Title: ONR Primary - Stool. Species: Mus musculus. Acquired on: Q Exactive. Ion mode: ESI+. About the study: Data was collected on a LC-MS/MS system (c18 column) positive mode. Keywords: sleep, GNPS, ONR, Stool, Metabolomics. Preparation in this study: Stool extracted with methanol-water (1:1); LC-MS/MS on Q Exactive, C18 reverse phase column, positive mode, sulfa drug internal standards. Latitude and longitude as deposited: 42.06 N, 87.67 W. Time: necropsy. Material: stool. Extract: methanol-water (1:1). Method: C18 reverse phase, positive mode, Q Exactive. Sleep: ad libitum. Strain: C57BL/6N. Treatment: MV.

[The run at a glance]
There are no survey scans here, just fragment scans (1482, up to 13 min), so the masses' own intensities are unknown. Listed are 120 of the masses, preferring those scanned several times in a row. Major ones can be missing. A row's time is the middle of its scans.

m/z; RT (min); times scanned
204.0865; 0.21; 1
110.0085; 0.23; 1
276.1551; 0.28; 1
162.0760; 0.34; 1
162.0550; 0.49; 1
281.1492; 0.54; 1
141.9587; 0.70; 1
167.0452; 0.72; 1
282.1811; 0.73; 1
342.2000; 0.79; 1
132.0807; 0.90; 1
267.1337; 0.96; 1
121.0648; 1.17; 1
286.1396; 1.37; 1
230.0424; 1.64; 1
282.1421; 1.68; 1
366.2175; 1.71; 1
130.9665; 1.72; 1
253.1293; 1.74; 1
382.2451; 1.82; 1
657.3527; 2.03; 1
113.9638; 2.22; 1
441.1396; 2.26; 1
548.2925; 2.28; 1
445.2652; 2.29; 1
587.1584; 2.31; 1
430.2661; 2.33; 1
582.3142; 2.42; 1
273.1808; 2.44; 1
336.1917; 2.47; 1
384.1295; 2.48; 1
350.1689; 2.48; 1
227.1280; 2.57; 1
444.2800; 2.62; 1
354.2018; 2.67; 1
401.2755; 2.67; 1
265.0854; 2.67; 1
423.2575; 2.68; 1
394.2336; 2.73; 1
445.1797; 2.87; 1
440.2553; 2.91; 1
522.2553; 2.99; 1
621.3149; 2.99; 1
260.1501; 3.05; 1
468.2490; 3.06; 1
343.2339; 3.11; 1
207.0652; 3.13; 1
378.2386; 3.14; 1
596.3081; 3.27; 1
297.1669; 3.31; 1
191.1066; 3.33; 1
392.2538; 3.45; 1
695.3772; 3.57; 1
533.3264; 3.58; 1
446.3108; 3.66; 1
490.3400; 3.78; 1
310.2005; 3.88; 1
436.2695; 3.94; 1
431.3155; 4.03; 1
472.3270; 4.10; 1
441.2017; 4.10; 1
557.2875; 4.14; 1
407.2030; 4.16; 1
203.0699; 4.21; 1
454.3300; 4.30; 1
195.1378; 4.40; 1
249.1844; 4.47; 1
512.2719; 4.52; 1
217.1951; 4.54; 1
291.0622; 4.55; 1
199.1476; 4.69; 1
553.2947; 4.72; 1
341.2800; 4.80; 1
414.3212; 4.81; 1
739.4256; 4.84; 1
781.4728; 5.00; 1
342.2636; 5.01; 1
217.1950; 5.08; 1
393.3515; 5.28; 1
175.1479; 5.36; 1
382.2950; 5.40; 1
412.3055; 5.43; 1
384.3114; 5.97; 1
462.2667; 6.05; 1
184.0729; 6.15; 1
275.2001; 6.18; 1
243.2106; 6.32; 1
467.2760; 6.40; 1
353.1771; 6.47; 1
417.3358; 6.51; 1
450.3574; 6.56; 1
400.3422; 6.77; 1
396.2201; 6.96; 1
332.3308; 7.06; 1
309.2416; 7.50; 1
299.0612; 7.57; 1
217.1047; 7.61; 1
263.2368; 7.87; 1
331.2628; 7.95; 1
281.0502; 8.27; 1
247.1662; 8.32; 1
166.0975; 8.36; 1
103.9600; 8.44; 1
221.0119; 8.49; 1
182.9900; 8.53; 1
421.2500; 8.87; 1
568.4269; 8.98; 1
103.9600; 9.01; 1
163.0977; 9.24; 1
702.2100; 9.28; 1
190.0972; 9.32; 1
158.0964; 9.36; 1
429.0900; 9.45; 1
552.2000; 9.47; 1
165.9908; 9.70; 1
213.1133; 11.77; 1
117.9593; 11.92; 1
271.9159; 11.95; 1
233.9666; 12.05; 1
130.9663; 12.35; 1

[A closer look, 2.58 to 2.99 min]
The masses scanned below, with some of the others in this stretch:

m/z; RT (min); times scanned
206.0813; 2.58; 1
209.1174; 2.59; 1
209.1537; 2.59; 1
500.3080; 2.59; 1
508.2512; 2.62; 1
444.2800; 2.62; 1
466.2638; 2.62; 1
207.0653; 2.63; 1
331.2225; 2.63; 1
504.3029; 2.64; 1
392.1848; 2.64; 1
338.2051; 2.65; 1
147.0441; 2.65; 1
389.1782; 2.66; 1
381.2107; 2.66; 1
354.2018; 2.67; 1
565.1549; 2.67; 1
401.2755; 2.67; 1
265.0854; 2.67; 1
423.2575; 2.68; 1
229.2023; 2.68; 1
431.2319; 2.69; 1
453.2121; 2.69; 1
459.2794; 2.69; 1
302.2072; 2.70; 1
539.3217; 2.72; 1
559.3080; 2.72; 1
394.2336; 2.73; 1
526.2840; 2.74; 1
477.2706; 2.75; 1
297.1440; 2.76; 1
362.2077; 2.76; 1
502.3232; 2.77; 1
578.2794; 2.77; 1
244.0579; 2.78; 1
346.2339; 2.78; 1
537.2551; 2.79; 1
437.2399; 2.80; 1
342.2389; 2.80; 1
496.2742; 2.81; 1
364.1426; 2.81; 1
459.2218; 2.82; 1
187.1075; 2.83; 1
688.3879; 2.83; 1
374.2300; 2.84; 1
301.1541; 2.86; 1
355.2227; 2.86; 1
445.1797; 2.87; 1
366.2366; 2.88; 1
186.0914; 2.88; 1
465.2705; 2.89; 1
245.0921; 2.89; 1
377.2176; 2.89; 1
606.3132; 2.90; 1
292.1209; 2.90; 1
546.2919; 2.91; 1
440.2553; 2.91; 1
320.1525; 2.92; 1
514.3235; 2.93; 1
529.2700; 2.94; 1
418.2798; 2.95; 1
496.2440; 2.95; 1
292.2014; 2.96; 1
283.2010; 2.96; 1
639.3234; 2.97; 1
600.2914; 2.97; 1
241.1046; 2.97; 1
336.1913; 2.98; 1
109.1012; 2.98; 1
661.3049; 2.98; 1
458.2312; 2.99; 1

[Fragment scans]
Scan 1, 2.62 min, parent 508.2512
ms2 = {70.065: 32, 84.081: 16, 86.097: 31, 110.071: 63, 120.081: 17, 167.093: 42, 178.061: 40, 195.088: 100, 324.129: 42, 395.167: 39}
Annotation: Small ions: 167.093 C7H11N4O+, 120.081 C8H10N+, 110.071 C5H8N3+, 86.097 C5H12N+, 84.081 C5H10N+, 70.065 C4H8N+. Often a marker: 120.081 (phenylalanine immonium), 110.071 (histidine immonium), 86.097 (leucine or isoleucine immonium); isomers are possible.

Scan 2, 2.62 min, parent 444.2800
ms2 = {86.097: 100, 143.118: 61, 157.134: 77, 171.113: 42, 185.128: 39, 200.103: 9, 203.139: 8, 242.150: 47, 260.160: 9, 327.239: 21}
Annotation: Tentative composition C20H38N5O6+.
Fragment ions: 327.239 = C16H31N4O3+ (C4H7NO3 lost) | 260.160 = C11H22N3O4+ (C9H16N2O2 lost) | 242.150 = C11H20N3O3+ | 203.139 = C9H19N2O3+ | 200.103 = C8H14N3O3+ | 185.128 = C9H17N2O2+ | 171.113 = C8H15N2O2+ | 157.134 = C8H17N2O+ | 143.118 = C7H15N2O+ | 86.097 = C5H12N+

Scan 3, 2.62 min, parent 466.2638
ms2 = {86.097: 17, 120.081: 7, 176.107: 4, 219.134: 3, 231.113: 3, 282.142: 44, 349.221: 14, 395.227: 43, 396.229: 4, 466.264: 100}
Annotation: Small ions: 120.081 C8H10N+, 86.097 C5H12N+. Often a marker: 120.081 (phenylalanine immonium), 86.097 (leucine or isoleucine immonium); isomers are possible.

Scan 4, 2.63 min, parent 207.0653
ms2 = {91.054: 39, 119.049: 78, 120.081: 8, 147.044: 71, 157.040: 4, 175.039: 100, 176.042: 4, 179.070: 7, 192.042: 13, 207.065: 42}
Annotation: Putatively Sinapic acid (C11H12O5, [M+H-H2O]+): COc1cc(C=CC(=O)O)cc(OC)c1O.
Fragment ions: 207.065 = precursor | 192.042 = C10H8O4+• | 179.070 = C10H11O3+ (CO lost) | 175.039 = C10H7O3+ (CH4O lost) | 147.044 = C9H7O2+ coumaroyl acylium | 119.049 = C8H7O+ (C3H4O3 lost) | 91.054 = C7H7+ benzyl/tropylium

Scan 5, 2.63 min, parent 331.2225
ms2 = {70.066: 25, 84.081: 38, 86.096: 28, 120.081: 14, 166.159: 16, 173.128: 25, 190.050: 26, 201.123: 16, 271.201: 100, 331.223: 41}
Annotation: Tentative composition C16H31N2O5+.
Fragment ions: 331.223 = precursor | 271.201 = C14H27N2O3+ (C2H4O2 lost) | 201.123 = C9H17N2O3+ (C7H14O2 lost) | 173.128 = C8H17N2O2+ (C8H14O3 lost) | 166.159 = C11H20N+ (C5H11NO5 lost) | 120.081 = C8H10N+ | 86.096 = C5H12N+ | 84.081 = C5H10N+ | 70.066 = C4H8N+

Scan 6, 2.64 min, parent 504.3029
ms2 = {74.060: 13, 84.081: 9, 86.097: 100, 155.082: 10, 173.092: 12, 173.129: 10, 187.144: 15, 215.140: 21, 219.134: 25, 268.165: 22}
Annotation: C22H42N5O8+; most likely C22H41N5O8 as [M+H]+. No structure assigned. Class: Carboxylic acids and derivatives.
Fragment ions: 268.165 = C13H22N3O3+ | 219.134 = C9H19N2O4+ | 215.140 = C10H19N2O3+ | 187.144 = C9H19N2O2+ | 173.129 = C8H17N2O2+ | 173.092 = C7H13N2O3+ | 155.082 = C7H11N2O2+ | 86.097 = C5H12N+ | 84.081 = C5H10N+ | 74.060 = C3H8NO+

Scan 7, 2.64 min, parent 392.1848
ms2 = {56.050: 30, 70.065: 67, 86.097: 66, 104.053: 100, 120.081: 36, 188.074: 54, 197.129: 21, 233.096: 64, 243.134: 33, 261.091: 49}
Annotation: [M+H]+ of C16H29N3O6S; a weak lead is Met-Glu-Leu, CSCCC(N)C(=O)NC(CCC(=O)O)C(=O)NC(CC(C)C)C(=O)O or something close to it.
Chance of each structure for C16H29N3O6S [M+H]+: Met-Glu-Leu, CSCCC(N)C(=O)NC(CCC(=O)O)C(=O)NC(CC(C)C)C(=O)O, p=0.08 | Met-Glu-Ile, CCC(C)C(NC(=O)C(CCC(=O)O)NC(=O)C(N)CCSC)C(=O)O, p=0.06 | other, p=0.86
Fragment ions: 261.091 = C10H17N2O4S+ (C6H13NO2 lost) | 243.134 = C11H19N2O4+ (C5H11NO2S lost) | 233.096 = C9H17N2O3S+ (C7H13NO3 lost) | 197.129 = C10H17N2O2+ (C6H13NO4S lost) | 188.074 = C8H14NO2S+ | 120.081 = C8H10N+ | 104.053 = C4H10NS+ | 86.097 = C5H12N+ | 70.065 = C4H8N+ | 56.050 = C3H6N+

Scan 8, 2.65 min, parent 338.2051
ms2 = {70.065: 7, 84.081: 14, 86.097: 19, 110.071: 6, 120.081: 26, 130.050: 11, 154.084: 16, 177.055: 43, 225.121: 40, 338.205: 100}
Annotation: Tentative composition C15H29N3NaO4+.
Chance of each structure for C15H29N3O4 [M+Na]+: Leu-Ala-Leu, CC(C)CC(N)C(=O)NC(C)C(=O)NC(CC(C)C)C(=O)O, p=0.10 | CC(C)CC(N)C(=O)NC(CC(C)C)C(=O)NCCC(=O)O, p=0.07 | Leu-Leu-Ala, CC(C)CC(N)C(=O)NC(CC(C)C)C(=O)NC(C)C(=O)O, p=0.05 | other, p=0.78
Fragment ions: 338.205 = precursor | 225.121 = C9H18N2NaO3+ (C6H11NO lost) | 177.055 = C10H9O3+ | 154.084 = C6H13NNaO2+ (C9H16N2O2 lost) | 130.050 = C5H8NO3+ | 120.081 = C8H10N+ | 110.071 = C5H8N3+ | 86.097 = C5H12N+ | 84.081 = C5H10N+ | 70.065 = C4H8N+

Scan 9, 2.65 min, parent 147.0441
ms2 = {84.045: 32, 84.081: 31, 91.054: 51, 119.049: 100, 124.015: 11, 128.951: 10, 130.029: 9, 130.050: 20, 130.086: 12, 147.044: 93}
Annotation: Mass differences fit CO to 119.049. Small ions: 91.054 C7H7+, 84.081 C5H10N+, 84.045 C4H6NO+. Often a marker: 91.054 (benzyl or tropylium), 84.081 (lysine or pipecolate immonium), 84.045 (glutamate or glutamine fragment); isomers are possible.

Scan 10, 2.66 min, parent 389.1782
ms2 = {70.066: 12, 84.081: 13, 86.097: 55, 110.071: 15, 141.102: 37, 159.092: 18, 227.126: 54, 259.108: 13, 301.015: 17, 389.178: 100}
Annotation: Mass differences fit C6H10O5 to 227.126. Small ions: 159.092 C10H11N2+, 141.102 C7H13N2O+, 110.071 C5H8N3+, 86.097 C5H12N+, 84.081 C5H10N+, 70.066 C4H8N+. Often a marker: 159.092 (tryptophan immonium), 110.071 (histidine immonium), 86.097 (leucine or isoleucine immonium); isomers are possible.

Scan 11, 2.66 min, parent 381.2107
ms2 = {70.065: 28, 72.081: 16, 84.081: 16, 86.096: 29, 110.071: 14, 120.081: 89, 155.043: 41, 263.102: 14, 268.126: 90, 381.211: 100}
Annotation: Tentative composition C16H30N4NaO5+.
Fragment ions: 381.211 = precursor | 268.126 = C10H19N3NaO4+ (C6H11NO lost) | 155.043 = C4H8N2NaO3+ | 120.081 = C8H10N+ | 110.071 = C5H8N3+ | 86.096 = C5H12N+ | 84.081 = C5H10N+ | 72.081 = C4H10N+ | 70.065 = C4H8N+

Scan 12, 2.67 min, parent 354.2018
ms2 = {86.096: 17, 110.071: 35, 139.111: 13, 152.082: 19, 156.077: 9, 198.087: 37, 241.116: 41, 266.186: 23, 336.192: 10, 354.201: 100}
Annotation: C17H28N3O5+; most likely C17H27N3O5 as [M+H]+. No structure assigned. Class: Carboxylic acids and derivatives.
Fragment ions: 354.201 = precursor | 336.192 = C17H26N3O4+ (H2O lost) | 266.186 = C14H24N3O2+ (C3H4O3 lost) | 198.087 = C8H12N3O3+ (C9H16O2 lost) | 156.077 = C6H10N3O2+ (C11H18O3 lost) | 152.082 = C7H10N3O+ | 139.111 = C9H15O+ | 110.071 = C5H8N3+ | 86.096 = C5H12N+

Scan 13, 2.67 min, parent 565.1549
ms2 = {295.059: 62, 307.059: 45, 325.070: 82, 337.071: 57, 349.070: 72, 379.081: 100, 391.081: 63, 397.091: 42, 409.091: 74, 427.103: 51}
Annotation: [M+H]+, C26H28O14, O=c1cc(-c2ccc(O)cc2)oc2c(C3OC(CO)C(O)C(O)C3O)c(O)c(C3OCC(O)C(O)C3O)c(O)c12, Isoschaftoside [level 2] Could also be Schaftoside (O=c1cc(-c2ccc(O)cc2)oc2c(C3OCC(O)C(O)C3O)c(O)c(C3OC(CO)C(O)C(O)C3O)c(O)c12).
Fragment ions: 427.103 = C22H19O9+ (C4H10O5 lost) | 397.091 = C21H17O8+ (C5H12O6 lost) | 337.071 = C19H13O6+ | 325.070 = C18H13O6+ | 295.059 = C17H11O5+

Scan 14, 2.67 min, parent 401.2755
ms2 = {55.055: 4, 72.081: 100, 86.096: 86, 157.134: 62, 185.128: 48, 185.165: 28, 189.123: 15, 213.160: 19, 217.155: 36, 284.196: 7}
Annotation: C19H37N4O5+; most likely C19H36N4O5 as [M+H]+. No structure assigned.
Chance of each structure for C19H36N4O5 [M+H]+: CCC(C)C(NC(=O)C(C)N)C(=O)NC(C(=O)NC(C(=O)O)C(C)C)C(C)C, p=0.29 | CC(C)CC(NC(=O)C(C)N)C(=O)NC(C(=O)NC(C(=O)O)C(C)C)C(C)C (in silico), p=0.03 | other, p=0.68
Fragment ions: 284.196 = C14H26N3O3+ (C5H11NO2 lost) | 217.155 = C10H21N2O3+ (C9H16N2O2 lost) | 213.160 = C11H21N2O2+ (C8H16N2O3 lost) | 189.123 = C8H17N2O3+ | 185.165 = C10H21N2O+ | 185.128 = C9H17N2O2+ | 157.134 = C8H17N2O+ | 86.096 = C5H12N+ | 72.081 = C4H10N+ | 55.055 = C4H7+

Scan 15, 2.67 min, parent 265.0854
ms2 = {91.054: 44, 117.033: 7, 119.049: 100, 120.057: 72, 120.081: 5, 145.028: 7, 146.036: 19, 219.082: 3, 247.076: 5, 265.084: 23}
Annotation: Composition C17H13O3+; not identified further.
Fragment ions: 265.084 = precursor | 247.076 = C17H11O2+ (H2O lost) | 146.036 = C9H6O2+• | 145.028 = C9H5O2+ (C8H8O lost) | 120.057 = C8H8O+• | 119.049 = C8H7O+ (C9H6O2 lost) | 117.033 = C8H5O+ (C9H8O2 lost) | 91.054 = C7H7+ (C10H6O3 lost)

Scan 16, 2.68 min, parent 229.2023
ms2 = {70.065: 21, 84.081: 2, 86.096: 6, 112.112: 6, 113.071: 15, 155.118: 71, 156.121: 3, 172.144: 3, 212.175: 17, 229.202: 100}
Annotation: C11H25N4O+; most likely C11H24N4O as [M+H]+. No structure assigned.
Chance of each structure for C11H24N4O [M+H]+: NCCCNCCCCN1CCCNC1=O (in silico), p=0.15 | N-(3-aminopropyl)-N'-(3-isocyanatopropyl)butane-1,4-diamine, NCCCNCCCCNCCCN=C=O, p=0.03 | other, p=0.82
Fragment ions: 229.202 = precursor | 212.175 = C11H22N3O+ (NH3 lost) | 172.144 = C8H18N3O+ (C3H7N lost) | 155.118 = C8H15N2O+ (C3H10N2 lost) | 113.071 = C5H9N2O+ (C6H16N2 lost) | 112.112 = C7H14N+ (C4H11N3O lost) | 86.096 = C5H12N+ (C6H13N3O lost) | 70.065 = C4H8N+ (C7H17N3O lost)

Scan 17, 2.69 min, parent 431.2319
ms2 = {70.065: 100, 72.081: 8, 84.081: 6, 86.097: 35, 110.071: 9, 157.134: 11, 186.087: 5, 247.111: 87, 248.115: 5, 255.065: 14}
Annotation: C19H35N4O5S+; most likely C19H34N4O5S as [M+H]+. No structure assigned.
Chance of each structure for C19H34N4O5S [M+H]+: CCC(C)C(NC(=O)C(C)N)C(=O)N1CCCC1C(=O)NC(CCSC)C(=O)O, p=0.26 | CSCCC(NC(=O)C1CCCN1C(=O)C(CC(C)C)NC(=O)C(C)N)C(=O)O, p=0.16 | other, p=0.58
Fragment ions: 247.111 = C10H19N2O3S+ (C9H16N2O2 lost) | 186.087 = C7H12N3O3+ | 157.134 = C8H17N2O+ | 110.071 = C5H8N3+ | 86.097 = C5H12N+ | 84.081 = C5H10N+ | 72.081 = C4H10N+ | 70.065 = C4H8N+

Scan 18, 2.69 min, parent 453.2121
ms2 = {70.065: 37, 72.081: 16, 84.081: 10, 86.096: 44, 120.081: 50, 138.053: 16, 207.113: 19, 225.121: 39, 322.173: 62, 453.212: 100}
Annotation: Elutes with scan 17, and the two masses fit one molecule, C19H34N4O5S, as [M+H]+ there and [M+Na]+ here. So this ion is probably C19H34N4NaO5S+.
Fragment ions: 453.212 = precursor | 322.173 = C14H25N3NaO4+ (C5H9NOS lost) | 225.121 = C9H18N2NaO3+ | 207.113 = C11H15N2O2+ | 138.053 = C5H9NNaO2+ | 120.081 = C8H10N+ | 86.096 = C5H12N+ | 84.081 = C5H10N+ | 72.081 = C4H10N+ | 70.065 = C4H8N+

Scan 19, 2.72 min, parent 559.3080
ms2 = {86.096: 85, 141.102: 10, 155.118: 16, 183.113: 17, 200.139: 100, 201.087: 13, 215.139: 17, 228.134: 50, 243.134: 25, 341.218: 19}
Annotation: C24H43N6O9+; most likely C24H42N6O9 as [M+H]+. No structure assigned.
Fragment ions: 243.134 = C11H19N2O4+ | 228.134 = C10H18N3O3+ | 215.139 = C10H19N2O3+ | 201.087 = C8H13N2O4+ | 200.139 = C9H18N3O2+ | 183.113 = C9H15N2O2+ | 155.118 = C8H15N2O+ | 141.102 = C7H13N2O+ | 86.096 = C5H12N+

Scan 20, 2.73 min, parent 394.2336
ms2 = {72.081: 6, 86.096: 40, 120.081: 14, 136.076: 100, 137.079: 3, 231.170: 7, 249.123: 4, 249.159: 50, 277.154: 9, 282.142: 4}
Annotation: [M+H]+ of C20H31N3O5; a weak lead is Tyr-Leu-Val, CC(C)CC(NC(=O)C(N)Cc1ccc(O)cc1)C(=O)NC(C(=O)O)C(C)C or something close to it.
Chance of each structure for C20H31N3O5 [M+H]+: Tyr-Leu-Val, CC(C)CC(NC(=O)C(N)Cc1ccc(O)cc1)C(=O)NC(C(=O)O)C(C)C, p=0.35 | Tyr-Ile-Val, CCC(C)C(NC(=O)C(N)Cc1ccc(O)cc1)C(=O)NC(C(=O)O)C(C)C, p=0.05 | Tyr-Val-Leu, CC(C)CC(NC(=O)C(NC(=O)C(N)Cc1ccc(O)cc1)C(C)C)C(=O)O, p=0.04 | other, p=0.56
Fragment ions: 277.154 = C15H21N2O3+ (C5H11NO2 lost) | 249.159 = C14H21N2O2+ (C6H11NO3 lost) | 231.170 = C11H23N2O3+ (C9H9NO2 lost) | 136.076 = C8H10NO+ | 120.081 = C8H10N+ | 86.096 = C5H12N+ | 72.081 = C4H10N+

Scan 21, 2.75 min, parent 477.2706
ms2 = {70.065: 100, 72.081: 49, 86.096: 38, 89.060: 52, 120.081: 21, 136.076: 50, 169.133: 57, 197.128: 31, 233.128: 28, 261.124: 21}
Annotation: Tentative composition C24H37N4O6+. This spectrum alone may not be enough to confirm it.
Chance of each structure for C24H36N4O6 [M+H]+: CCC(C)C(NC(=O)C(N)C(C)O)C(=O)N1CCCC1C(=O)NC(Cc1ccccc1)C(=O)O (in silico), p=0.08 | CC(C)CC(NC(=O)C(N)C(C)O)C(=O)N1CCCC1C(=O)NC(Cc1ccccc1)C(=O)O (in silico), p=0.04 | other, p=0.88
Fragment ions: 261.124 = C14H17N2O3+ | 233.128 = C13H17N2O2+ | 197.128 = C10H17N2O2+ | 169.133 = C9H17N2O+ | 136.076 = C8H10NO+ | 120.081 = C8H10N+ | 86.096 = C5H12N+ | 72.081 = C4H10N+ | 70.065 = C4H8N+

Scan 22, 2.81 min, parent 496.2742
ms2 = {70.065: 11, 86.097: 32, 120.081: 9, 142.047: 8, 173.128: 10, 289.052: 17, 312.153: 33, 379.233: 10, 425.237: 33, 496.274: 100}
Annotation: Tentative composition C21H39N5NaO7+.
Fragment ions: 496.274 = precursor | 425.237 = C18H34N4NaO6+ (C3H5NO lost) | 379.233 = C19H31N4O4+ | 312.153 = C12H23N3NaO5+ (C9H16N2O2 lost) | 173.128 = C8H17N2O2+ | 142.047 = C4H9NNaO3+ | 120.081 = C8H10N+ | 86.097 = C5H12N+ | 70.065 = C4H8N+

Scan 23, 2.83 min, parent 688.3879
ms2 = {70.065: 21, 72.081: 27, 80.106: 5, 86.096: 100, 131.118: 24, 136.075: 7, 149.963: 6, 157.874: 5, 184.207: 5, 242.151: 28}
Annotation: Tentative composition C30H54N7O11+. A better scan would help confirm this.
Fragment ions: 242.151 = C11H20N3O3+ | 136.075 = C8H10NO+ | 131.118 = C6H15N2O+ | 86.096 = C5H12N+ | 72.081 = C4H10N+ | 70.065 = C4H8N+

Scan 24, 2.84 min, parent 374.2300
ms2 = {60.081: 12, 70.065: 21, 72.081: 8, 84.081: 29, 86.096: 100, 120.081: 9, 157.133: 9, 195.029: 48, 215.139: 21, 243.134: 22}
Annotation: C17H32N3O6+; most likely C17H31N3O6 as [M+H]+. No structure assigned.
Fragment ions: 243.134 = C11H19N2O4+ (C6H13NO2 lost) | 215.139 = C10H19N2O3+ (C7H13NO3 lost) | 195.029 = C9H7O5+ | 157.133 = C8H17N2O+ | 120.081 = C8H10N+ | 86.096 = C5H12N+ | 84.081 = C5H10N+ | 72.081 = C4H10N+ | 70.065 = C4H8N+ | 60.081 = C3H10N+

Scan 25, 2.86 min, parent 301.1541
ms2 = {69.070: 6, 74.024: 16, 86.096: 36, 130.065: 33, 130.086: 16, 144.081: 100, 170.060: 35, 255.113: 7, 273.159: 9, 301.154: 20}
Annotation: Composition C17H21N2O3+; not identified further.
Fragment ions: 301.154 = precursor | 273.159 = C16H21N2O2+ (CO lost) | 255.113 = C15H15N2O2+ (C2H6O lost) | 170.060 = C11H8NO+ (C6H13NO2 lost) | 144.081 = C10H10N+ (C7H11NO3 lost) | 130.086 = C6H12NO2+ (C11H9NO lost) | 130.065 = C9H8N+ (C8H13NO3 lost) | 86.096 = C5H12N+ | 74.024 = C2H4NO2+ | 69.070 = C5H9+

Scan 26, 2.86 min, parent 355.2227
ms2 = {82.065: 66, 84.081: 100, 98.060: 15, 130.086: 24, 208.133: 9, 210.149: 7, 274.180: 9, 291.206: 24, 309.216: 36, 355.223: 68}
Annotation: Tentative composition C18H31N2O5+. Another ion of the same compound would help confirm this.
Fragment ions: 355.223 = precursor | 309.216 = C17H29N2O3+ (CH2O2 lost) | 291.206 = C17H27N2O2+ (CH2O2 + H2O lost) | 274.180 = C17H24NO2+ | 210.149 = C12H20NO2+ (C6H11NO3 lost) | 208.133 = C12H18NO2+ (C6H13NO3 lost) | 130.086 = C6H12NO2+ | 98.060 = C5H8NO+ | 84.081 = C5H10N+ | 82.065 = C5H8N+

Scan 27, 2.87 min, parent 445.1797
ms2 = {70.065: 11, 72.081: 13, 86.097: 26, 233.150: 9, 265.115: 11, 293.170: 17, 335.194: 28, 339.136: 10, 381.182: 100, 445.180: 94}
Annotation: Small ions: 86.097 C5H12N+, 72.081 C4H10N+, 70.065 C4H8N+. Often a marker: 86.097 (leucine or isoleucine immonium); isomers are possible.

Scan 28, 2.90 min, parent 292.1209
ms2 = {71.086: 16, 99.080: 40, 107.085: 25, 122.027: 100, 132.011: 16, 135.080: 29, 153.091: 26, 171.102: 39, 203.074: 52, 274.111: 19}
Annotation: C12H22NO5S+; most likely C12H21NO5S as [M+H]+. No structure assigned.
Fragment ions: 274.111 = C12H20NO4S+ (H2O lost) | 203.074 = C9H15O3S+ (C3H7NO2 lost) | 171.102 = C9H15O3+ (C3H7NO2S lost) | 153.091 = C9H13O2+ (C3H9NO3S lost) | 135.080 = C9H11O+ | 132.011 = C4H6NO2S+ (C8H16O3 lost) | 122.027 = C3H8NO2S+ (C9H14O3 lost) | 107.085 = C8H11+ (C4H11NO5S lost) | 99.080 = C6H11O+ (C6H11NO4S lost) | 71.086 = C5H11+

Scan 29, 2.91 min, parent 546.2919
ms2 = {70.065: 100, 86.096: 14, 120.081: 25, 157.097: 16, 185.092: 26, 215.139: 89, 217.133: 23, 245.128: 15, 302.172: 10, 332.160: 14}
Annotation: C27H40N5O7+; most likely C27H39N5O7 as [M+H]+. No structure assigned. Class: Polypeptides.
Chance of each structure for C27H39N5O7 [M+H]+: CC(C)C(NC(=O)C1CCCN1C(=O)C(CO)NC(=O)C1CCCN1C(=O)C(N)Cc1ccccc1)C(=O)O (in silico), p=0.22 | other, p=0.78
Fragment ions: 332.160 = C17H22N3O4+ | 302.172 = C13H24N3O5+ | 245.128 = C14H17N2O2+ | 217.133 = C13H17N2O+ | 215.139 = C10H19N2O3+ | 185.092 = C8H13N2O3+ | 157.097 = C7H13N2O2+ | 120.081 = C8H10N+ | 86.096 = C5H12N+ | 70.065 = C4H8N+

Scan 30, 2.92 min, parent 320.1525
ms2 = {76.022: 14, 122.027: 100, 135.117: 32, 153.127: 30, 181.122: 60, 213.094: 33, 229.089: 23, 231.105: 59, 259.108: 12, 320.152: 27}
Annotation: C14H26NO5S+; most likely C14H25NO5S as [M+H]+. No structure assigned. Class: Carboxylic acids and derivatives.
Chance of each structure for C14H25NO5S [M+H]+: NC(CSC(CC=O)CCCCCCCC(=O)O)C(=O)O (in silico), p=0.08 | NC(CSCCC(=O)CCCCCCCC(=O)O)C(=O)O (in silico), p=0.05 | other, p=0.87
Fragment ions: 320.152 = precursor | 231.105 = C11H19O3S+ (C3H7NO2 lost) | 229.089 = C11H17O3S+ (C3H9NO2 lost) | 213.094 = C11H17O2S+ (C3H9NO3 lost) | 181.122 = C11H17O2+ (C3H9NO3S lost) | 153.127 = C10H17O+ (C4H9NO4S lost) | 135.117 = C10H15+ (C4H11NO5S lost) | 122.027 = C3H8NO2S+ (C11H18O3 lost) | 76.022 = C2H6NS+

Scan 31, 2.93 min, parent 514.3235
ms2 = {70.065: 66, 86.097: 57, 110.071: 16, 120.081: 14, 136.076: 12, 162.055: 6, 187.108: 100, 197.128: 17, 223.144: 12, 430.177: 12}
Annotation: Tentative composition C24H44N5O7+.
Fragment ions: 223.144 = C12H19N2O2+ | 197.128 = C10H17N2O2+ | 187.108 = C8H15N2O3+ | 162.055 = C9H8NO2+ | 136.076 = C8H10NO+ | 120.081 = C8H10N+ | 110.071 = C5H8N3+ | 86.097 = C5H12N+ | 70.065 = C4H8N+

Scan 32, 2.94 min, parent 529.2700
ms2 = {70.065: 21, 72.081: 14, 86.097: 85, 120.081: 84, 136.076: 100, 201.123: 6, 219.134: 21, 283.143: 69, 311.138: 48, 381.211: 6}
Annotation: Small ions: 136.076 C8H10NO+, 120.081 C8H10N+, 86.097 C5H12N+, 72.081 C4H10N+, 70.065 C4H8N+. Often a marker: 136.076 (tyrosine immonium), 120.081 (phenylalanine immonium), 86.097 (leucine or isoleucine immonium); isomers are possible. Ranked ion formulas (unconfirmed): C32H37N2O5+ 0.23.

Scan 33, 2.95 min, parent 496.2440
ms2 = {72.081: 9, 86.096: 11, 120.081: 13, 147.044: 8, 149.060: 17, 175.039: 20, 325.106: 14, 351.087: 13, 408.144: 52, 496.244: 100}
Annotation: C27H34N3O6+; most likely C27H33N3O6 as [M+H]+. No structure assigned.
Chance of each structure for C27H33N3O6 [M+H]+: COc1ccc2cc1Oc1cc(cc(OC)c1O)C=CC(=O)NCCCCNCCCNC(=O)C=C2, p=0.07 | COc1cc2ccc1Oc1cc(cc(OC)c1O)C=CC(=O)NCCCCNCCCNC(=O)C=C2 (in silico), p=0.05 | COc1c2ccc(c1OC)Oc1cc(ccc1O)C=CC(=O)NCCCNCCCCNC(=O)C=C2, p=0.04 | other, p=0.84
Fragment ions: 496.244 = precursor | 408.144 = C23H22NO6+ (C4H12N2 lost) | 351.087 = C20H15O6+ (C7H19N3 lost) | 325.106 = C19H17O5+ (C8H17N3O lost) | 175.039 = C10H7O3+ | 149.060 = C9H9O2+ | 147.044 = C9H7O2+ | 120.081 = C8H10N+ | 86.096 = C5H12N+ | 72.081 = C4H10N+

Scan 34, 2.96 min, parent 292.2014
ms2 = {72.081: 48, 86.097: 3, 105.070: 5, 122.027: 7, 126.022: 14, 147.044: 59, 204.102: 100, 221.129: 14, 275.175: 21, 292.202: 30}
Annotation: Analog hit: a known compound | NCCCCNCCCNC(=O)C=Cc1ccccc1 | [M+H]+ | delta +15.9949 | +O. (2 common, 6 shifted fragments) That gives C16H25N3O2 ([M+H]+). Likely change: an extra oxygen (hydroxylated or oxidized form). The link is tentative.
Fragment ions: 292.202 = precursor | 275.175 = C16H23N2O2+ (NH3 lost) | 221.129 = C12H17N2O2+ (C4H9N lost) | 204.102 = C12H14NO2+ (C4H12N2 lost) | 147.044 = C9H7O2+ (C7H19N3 lost) | 72.081 = C4H10N+

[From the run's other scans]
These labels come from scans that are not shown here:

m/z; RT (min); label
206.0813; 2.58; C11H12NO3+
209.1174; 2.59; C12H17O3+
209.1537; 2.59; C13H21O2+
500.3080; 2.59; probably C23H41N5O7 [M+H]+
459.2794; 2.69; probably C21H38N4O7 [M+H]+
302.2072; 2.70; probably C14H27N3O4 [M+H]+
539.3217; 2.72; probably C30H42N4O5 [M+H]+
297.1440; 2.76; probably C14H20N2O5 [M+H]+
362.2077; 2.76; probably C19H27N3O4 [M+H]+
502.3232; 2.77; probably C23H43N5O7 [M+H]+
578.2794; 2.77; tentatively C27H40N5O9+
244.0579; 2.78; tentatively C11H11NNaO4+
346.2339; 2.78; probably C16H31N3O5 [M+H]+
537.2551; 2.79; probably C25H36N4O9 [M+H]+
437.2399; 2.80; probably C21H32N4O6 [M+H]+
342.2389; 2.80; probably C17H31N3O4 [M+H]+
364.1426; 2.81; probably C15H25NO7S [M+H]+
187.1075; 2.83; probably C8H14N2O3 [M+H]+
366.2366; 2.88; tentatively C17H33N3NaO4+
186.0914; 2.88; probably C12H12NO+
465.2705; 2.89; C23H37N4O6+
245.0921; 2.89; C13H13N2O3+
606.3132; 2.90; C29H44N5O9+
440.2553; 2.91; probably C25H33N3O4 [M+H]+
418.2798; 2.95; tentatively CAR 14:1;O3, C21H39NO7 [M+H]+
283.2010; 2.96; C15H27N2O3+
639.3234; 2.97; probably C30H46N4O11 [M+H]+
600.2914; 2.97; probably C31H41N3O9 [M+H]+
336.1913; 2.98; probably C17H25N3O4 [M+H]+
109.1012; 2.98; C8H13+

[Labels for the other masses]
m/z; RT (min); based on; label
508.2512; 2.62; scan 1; unknown
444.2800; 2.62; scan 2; tentatively C20H38N5O6+
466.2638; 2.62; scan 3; unknown
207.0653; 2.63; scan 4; putatively Sinapic acid, C11H12O5 [M+H-H2O]+
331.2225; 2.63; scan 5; tentatively C16H31N2O5+
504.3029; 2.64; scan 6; probably C22H41N5O8 [M+H]+
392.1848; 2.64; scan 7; tentatively Met-Glu-Leu or an isomer, C16H29N3O6S [M+H]+
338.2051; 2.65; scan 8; tentatively C15H29N3NaO4+
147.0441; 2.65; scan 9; unknown
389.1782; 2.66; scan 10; unknown
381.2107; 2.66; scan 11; tentatively C16H30N4NaO5+
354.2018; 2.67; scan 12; probably C17H27N3O5 [M+H]+
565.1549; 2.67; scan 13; putatively Isoschaftoside or an isomer, C26H28O14 [M+H]+
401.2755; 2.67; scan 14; probably C19H36N4O5 [M+H]+
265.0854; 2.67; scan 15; C17H13O3+
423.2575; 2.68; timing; probably [M+Na]+ of the molecule that gives 401.2755 (C19H36N4O5)
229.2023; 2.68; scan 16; probably C11H24N4O [M+H]+
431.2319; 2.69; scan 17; probably C19H34N4O5S [M+H]+
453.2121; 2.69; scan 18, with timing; probably [M+Na]+ of the molecule that gives 431.2319 (C19H34N4O5S)
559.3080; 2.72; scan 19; probably C24H42N6O9 [M+H]+
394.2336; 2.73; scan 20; tentatively Tyr-Leu-Val or an isomer, C20H31N3O5 [M+H]+
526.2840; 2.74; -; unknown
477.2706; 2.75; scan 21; tentatively C24H37N4O6+
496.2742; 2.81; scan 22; tentatively C21H39N5NaO7+
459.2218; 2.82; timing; probably [M+Na]+ of the molecule that gives 437.2399 (C21H32N4O6)
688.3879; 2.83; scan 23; tentatively C30H54N7O11+
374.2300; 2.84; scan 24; probably C17H31N3O6 [M+H]+
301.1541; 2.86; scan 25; C17H21N2O3+
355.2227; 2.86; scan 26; tentatively C18H31N2O5+
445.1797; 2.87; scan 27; unknown
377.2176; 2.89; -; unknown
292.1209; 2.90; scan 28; probably C12H21NO5S [M+H]+
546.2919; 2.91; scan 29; probably C27H39N5O7 [M+H]+
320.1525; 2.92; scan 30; probably C14H25NO5S [M+H]+
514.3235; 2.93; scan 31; tentatively C24H44N5O7+
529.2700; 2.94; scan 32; unknown
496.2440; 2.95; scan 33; probably C27H33N3O6 [M+H]+
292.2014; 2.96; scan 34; probably C16H25N3O2 [M+H]+
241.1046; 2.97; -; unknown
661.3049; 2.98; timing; probably [M+Na]+ of the molecule that gives 639.3234 (C30H46N4O11)
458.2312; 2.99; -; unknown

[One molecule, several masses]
- At 2.67 min, 2 masses probably come from one molecule, C19H36N4O5: 401.2755 [M+H]+ and 423.2575 [M+Na]+.
- At 2.69 min, 2 masses probably come from one molecule, C19H34N4O5S: 431.2319 [M+H]+ and 453.2121 [M+Na]+.
- At 2.80 min, 2 masses probably come from one molecule, C21H32N4O6: 437.2399 [M+H]+ and 459.2218 [M+Na]+.
- At 2.97 min, 2 masses probably come from one molecule, C30H46N4O11: 639.3234 [M+H]+ and 661.3049 [M+Na]+.